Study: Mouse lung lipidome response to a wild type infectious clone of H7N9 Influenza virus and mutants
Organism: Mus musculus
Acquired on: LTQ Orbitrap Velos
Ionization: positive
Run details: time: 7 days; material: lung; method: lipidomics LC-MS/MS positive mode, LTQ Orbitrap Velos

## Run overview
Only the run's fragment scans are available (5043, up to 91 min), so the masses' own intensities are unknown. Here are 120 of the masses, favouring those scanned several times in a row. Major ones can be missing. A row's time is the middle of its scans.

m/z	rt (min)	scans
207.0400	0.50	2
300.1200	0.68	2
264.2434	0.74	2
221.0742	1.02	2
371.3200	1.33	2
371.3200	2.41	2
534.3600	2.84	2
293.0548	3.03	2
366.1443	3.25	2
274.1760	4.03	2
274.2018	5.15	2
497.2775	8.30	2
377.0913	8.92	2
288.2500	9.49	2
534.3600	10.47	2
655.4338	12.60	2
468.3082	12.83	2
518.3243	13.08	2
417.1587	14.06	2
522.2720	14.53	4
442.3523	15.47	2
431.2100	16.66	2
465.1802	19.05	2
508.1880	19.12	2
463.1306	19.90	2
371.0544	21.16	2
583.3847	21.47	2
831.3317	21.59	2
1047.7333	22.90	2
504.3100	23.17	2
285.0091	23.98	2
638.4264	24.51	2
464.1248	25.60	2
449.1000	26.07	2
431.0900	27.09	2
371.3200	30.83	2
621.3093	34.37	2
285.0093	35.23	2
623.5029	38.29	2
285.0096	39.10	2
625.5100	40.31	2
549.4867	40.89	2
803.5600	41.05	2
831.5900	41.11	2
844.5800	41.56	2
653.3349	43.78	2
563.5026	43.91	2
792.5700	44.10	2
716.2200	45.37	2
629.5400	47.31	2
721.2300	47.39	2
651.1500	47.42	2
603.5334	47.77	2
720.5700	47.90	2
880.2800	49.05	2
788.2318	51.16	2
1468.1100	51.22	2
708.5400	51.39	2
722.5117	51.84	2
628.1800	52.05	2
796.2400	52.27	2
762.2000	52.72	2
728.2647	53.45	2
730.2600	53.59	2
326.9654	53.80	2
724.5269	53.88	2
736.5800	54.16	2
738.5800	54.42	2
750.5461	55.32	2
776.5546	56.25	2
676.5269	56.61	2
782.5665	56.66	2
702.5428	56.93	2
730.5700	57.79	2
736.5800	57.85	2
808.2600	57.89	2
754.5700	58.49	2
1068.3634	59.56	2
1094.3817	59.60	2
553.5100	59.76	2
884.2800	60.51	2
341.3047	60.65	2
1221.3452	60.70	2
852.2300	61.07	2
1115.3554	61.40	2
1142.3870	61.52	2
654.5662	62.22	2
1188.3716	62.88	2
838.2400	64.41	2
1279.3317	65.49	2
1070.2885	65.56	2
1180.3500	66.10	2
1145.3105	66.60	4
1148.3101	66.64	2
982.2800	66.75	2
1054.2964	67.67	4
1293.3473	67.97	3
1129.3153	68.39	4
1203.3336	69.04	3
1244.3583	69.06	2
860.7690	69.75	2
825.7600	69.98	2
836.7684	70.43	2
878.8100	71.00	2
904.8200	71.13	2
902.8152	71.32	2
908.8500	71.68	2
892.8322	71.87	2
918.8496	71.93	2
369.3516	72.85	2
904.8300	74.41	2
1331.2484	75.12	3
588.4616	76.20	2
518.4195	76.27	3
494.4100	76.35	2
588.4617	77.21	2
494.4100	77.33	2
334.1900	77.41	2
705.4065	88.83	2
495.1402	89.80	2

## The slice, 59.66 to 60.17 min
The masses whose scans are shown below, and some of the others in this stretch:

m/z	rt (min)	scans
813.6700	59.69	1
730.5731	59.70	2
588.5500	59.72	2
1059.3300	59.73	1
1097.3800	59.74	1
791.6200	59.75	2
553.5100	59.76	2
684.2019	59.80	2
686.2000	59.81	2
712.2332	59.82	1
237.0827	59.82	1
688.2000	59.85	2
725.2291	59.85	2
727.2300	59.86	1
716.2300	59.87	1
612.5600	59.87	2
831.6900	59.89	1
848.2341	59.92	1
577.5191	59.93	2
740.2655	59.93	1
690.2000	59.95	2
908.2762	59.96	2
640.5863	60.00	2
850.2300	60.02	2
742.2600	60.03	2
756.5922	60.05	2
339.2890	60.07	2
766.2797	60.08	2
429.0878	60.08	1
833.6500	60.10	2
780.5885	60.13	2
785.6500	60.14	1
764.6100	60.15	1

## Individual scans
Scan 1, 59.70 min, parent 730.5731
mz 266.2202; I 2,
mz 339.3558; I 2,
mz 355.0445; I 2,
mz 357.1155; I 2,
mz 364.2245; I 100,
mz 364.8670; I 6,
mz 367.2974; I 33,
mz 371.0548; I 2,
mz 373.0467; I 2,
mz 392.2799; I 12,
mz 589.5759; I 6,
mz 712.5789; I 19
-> Tentative composition C41H81NO7P+. A better scan would help confirm this.
Peak assignments: 392.2799: C23H38NO4+; 367.2974: C19H44O4P+; 364.2245: C17H35NO5P+

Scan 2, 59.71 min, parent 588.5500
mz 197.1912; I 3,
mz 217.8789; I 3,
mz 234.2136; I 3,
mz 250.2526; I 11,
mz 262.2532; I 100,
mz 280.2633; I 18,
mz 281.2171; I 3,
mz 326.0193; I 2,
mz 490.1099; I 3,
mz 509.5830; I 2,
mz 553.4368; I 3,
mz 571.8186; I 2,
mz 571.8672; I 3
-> Tentative composition C35H72NO5+. What was isolated is the M+2 isotope of that ion.

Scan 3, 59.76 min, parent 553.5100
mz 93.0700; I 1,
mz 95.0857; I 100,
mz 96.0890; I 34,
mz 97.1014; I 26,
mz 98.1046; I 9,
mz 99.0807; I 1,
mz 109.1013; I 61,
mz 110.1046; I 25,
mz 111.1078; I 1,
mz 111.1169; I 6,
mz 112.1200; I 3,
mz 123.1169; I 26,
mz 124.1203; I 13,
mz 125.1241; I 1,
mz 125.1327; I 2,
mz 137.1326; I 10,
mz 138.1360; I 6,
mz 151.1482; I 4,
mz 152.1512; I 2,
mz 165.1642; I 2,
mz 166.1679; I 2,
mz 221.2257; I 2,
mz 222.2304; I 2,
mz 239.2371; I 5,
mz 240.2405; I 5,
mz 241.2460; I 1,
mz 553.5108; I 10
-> Fragments with one fitting formula: 137.1326 C10H17+, 123.1169 C9H15+, 111.1169 C8H15+, 109.1013 C8H13+, 97.1014 C7H13+, 95.0857 C7H11+.

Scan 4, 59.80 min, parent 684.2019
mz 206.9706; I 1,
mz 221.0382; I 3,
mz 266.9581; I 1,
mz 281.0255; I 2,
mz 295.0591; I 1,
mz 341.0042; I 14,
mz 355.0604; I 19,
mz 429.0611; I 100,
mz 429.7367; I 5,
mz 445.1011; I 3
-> Likely siloxane background ion. A better scan would help confirm this.

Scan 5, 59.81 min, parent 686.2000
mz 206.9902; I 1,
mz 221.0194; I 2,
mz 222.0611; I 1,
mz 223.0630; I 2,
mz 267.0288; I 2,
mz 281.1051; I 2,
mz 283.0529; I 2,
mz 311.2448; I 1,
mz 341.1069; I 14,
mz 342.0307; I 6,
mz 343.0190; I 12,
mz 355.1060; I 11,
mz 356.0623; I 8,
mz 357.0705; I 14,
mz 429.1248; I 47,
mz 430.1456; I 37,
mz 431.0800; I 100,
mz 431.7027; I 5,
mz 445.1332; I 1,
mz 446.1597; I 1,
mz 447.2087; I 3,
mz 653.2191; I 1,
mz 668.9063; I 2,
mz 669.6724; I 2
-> Likely siloxane background ion. A better scan would help confirm this.

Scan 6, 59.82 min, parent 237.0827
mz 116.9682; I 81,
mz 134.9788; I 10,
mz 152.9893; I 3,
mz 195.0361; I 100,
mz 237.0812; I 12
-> Likely inorganic or metal-containing ion.

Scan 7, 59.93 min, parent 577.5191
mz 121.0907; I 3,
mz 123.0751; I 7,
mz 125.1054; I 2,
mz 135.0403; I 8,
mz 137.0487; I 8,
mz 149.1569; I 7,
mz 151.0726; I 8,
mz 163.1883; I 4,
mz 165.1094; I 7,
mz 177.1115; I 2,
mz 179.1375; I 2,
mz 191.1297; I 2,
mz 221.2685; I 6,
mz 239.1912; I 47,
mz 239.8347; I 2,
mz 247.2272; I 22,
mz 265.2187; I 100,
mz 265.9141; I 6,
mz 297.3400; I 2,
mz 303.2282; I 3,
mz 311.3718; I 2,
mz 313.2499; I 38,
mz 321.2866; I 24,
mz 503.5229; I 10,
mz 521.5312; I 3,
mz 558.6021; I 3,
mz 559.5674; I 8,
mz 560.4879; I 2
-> Tentative composition C37H69O4+. A better scan would help confirm this.

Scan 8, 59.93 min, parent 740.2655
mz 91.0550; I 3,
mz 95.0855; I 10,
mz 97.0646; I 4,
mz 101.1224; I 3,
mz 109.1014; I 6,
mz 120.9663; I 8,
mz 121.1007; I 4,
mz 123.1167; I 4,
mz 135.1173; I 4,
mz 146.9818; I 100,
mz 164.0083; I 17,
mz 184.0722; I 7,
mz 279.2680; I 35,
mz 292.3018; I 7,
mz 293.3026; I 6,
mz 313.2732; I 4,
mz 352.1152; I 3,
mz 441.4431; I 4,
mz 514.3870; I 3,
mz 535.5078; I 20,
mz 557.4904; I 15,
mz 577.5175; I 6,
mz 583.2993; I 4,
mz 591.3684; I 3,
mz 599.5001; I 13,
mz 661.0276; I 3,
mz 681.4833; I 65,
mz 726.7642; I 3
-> Fragments with one fitting formula: 109.1014 C8H13+, 95.0855 C7H11+.

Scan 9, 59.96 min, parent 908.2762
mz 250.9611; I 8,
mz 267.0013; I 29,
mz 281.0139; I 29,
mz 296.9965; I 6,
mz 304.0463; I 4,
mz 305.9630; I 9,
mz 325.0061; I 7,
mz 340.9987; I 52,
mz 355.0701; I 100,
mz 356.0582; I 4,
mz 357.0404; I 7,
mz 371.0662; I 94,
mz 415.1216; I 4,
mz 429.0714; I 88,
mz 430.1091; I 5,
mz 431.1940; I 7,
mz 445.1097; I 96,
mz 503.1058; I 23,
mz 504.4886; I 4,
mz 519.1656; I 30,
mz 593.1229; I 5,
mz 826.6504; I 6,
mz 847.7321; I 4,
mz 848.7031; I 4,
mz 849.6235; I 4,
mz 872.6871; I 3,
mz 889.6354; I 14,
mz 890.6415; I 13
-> Likely siloxane background ion. A better scan would help confirm this.

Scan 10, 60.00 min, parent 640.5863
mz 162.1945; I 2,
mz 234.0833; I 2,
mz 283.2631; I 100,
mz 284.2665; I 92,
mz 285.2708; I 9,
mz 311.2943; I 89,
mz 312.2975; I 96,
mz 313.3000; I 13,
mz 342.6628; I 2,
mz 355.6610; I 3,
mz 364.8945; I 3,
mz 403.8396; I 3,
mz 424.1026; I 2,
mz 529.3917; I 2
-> Tentative composition C39H78NO5+.

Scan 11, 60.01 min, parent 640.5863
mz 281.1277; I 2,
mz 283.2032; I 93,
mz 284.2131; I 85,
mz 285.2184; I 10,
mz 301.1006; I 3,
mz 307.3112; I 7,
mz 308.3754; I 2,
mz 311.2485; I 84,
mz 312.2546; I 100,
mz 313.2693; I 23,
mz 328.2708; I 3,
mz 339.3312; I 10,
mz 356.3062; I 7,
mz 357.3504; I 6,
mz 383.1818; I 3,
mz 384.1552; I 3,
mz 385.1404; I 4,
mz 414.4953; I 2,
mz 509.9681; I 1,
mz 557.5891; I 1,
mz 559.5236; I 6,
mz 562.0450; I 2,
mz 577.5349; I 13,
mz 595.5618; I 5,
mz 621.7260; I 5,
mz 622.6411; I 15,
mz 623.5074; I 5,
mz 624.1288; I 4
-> Tentative composition C39H78NO5+. A better scan would help confirm this.

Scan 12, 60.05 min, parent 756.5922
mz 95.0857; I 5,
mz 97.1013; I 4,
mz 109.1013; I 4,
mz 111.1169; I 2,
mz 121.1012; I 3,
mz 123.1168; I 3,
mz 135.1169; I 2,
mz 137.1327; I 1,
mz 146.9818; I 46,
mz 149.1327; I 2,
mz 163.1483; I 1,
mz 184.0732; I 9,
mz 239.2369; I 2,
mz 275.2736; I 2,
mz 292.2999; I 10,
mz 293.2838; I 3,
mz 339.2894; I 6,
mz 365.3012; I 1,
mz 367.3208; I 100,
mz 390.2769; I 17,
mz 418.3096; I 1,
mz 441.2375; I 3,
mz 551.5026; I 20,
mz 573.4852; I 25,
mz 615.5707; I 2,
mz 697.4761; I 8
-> Composition C43H83NO7P+; not identified further.
Peak assignments: 573.4852: C37H65O4+; 551.5026: C35H67O4+; 390.2769: C20H41NO4P+; 367.3208: C23H43O3+; 339.2894: C21H39O3+; 292.2999: C20H38N+; 184.0732: C5H15NO4P+; 95.0857: C7H11+

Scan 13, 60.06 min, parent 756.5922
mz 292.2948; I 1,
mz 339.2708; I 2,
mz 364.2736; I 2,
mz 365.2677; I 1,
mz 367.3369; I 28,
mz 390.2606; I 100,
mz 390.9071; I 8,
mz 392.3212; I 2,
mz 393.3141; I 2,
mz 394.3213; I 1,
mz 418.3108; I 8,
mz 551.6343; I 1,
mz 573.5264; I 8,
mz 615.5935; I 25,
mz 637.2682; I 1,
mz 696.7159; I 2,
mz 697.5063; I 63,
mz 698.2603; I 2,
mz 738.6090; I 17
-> Composition C43H83NO7P+; not identified further. A better scan would help confirm this.

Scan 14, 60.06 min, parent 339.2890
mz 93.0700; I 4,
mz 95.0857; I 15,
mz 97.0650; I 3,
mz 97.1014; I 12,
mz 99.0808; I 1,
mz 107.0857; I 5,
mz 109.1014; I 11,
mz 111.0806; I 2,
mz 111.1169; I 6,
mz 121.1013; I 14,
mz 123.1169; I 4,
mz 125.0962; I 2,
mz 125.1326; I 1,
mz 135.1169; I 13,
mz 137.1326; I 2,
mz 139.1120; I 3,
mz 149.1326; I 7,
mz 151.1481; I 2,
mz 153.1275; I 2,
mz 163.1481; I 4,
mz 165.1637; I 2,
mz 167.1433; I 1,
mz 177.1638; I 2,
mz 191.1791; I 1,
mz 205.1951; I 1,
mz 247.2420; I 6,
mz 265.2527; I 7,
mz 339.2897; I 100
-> C21H39O3+; most likely C21H40O4 as [M+H-H2O]+. No structure assigned.
Peak assignments: 339.2897: C21H39O3+ precursor; 265.2527: C18H33O+ (loss of C3H6O2); 247.2420: C18H31+ (loss of C3H8O3); 205.1951: C15H25+; 191.1791: C14H23+; 177.1638: C13H21+; 167.1433: C11H19O+; 165.1637: C12H21+; 163.1481: C12H19+; 153.1275: C10H17O+; 151.1481: C11H19+; 149.1326: C11H17+; 139.1120: C9H15O+; 137.1326: C10H17+; 135.1169: C10H15+; 125.1326: C9H17+; 125.0962: C8H13O+; 123.1169: C9H15+; 121.1013: C9H13+; 111.1169: C8H15+; 111.0806: C7H11O+; 109.1014: C8H13+; 107.0857: C8H11+; 99.0808: C6H11O+; 97.1014: C7H13+; 97.0650: C6H9O+; 95.0857: C7H11+; 93.0700: C7H9+

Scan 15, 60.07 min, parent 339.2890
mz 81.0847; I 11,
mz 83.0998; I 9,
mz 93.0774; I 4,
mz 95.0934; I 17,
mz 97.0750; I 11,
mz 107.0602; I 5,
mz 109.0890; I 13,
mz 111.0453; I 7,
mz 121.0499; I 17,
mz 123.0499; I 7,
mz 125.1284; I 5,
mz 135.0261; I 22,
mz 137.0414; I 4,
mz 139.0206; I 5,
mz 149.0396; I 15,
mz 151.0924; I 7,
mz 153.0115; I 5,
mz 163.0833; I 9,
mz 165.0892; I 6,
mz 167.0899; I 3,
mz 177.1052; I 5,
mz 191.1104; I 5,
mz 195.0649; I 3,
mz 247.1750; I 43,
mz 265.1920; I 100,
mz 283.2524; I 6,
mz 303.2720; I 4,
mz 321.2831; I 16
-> Composition C21H39O3+; not identified further. A better scan would help confirm this. Much of the strong signal is not assigned to this ion.

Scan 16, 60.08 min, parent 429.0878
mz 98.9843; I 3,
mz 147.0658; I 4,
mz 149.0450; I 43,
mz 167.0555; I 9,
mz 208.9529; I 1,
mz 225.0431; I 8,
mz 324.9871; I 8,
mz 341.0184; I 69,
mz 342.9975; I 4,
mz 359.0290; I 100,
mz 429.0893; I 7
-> Likely siloxane background ion.

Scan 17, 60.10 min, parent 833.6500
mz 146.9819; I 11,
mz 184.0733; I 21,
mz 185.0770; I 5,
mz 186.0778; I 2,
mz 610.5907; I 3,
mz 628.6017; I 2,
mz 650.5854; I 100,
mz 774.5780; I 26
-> C47H91N2NaO6P+; most likely C47H91N2O6P as [M+Na]+. No structure assigned. Likely class: Sphingolipids.
Peak assignments: 774.5780: C44H82NNaO6P+ (loss of C3H9N); 146.9819: C2H5NaO4P+

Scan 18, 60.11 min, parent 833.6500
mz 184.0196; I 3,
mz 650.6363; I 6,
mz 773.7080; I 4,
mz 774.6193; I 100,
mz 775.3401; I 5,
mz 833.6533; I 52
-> C47H91N2NaO6P+; most likely C47H91N2O6P as [M+Na]+. No structure assigned. Likely class: Sphingolipids. A better scan would help confirm this.
Peak assignments: 833.6533: C47H91N2NaO6P+ precursor; 774.6193: C47H85NO5P+

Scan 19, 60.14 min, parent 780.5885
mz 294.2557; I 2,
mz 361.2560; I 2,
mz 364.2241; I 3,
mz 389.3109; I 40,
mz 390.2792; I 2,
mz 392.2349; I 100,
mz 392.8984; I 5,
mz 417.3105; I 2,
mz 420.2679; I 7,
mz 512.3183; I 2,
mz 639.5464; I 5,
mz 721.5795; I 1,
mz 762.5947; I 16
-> Tentative composition C45H83NO7P+.
Peak assignments: 639.5464: C39H76O4P+; 392.2349: C22H35NO3P+

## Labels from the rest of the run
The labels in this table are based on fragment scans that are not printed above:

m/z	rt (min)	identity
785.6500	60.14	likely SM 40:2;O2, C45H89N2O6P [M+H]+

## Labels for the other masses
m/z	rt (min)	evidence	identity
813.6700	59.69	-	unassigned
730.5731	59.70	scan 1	tentatively C41H81NO7P+
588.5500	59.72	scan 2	perhaps an isotope peak of C35H72NO5+
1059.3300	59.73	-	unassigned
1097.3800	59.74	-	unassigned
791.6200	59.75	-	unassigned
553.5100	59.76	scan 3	unassigned
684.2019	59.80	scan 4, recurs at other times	probably a siloxane background ion (perhaps background, or a peak's tail)
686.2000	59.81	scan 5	probably a siloxane background ion
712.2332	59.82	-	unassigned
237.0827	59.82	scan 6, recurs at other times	probably an inorganic or metal-containing ion (perhaps background, or a peak's tail)
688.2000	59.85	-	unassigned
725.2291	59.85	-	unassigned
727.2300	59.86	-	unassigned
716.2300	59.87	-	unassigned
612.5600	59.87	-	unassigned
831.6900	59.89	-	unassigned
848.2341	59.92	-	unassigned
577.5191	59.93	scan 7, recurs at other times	tentatively C37H69O4+ (perhaps background, or a peak's tail)
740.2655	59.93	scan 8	unassigned
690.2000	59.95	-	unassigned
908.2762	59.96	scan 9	probably a siloxane background ion
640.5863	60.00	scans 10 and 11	tentatively C39H78NO5+
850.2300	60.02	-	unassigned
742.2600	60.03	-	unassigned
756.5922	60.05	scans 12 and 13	C43H83NO7P+
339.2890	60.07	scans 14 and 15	probably C21H40O4 [M+H-H2O]+
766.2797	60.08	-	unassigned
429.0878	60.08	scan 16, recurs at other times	probably a siloxane background ion (perhaps background, or a peak's tail)
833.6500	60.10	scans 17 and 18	probably C47H91N2O6P [M+Na]+
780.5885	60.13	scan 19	tentatively C45H83NO7P+
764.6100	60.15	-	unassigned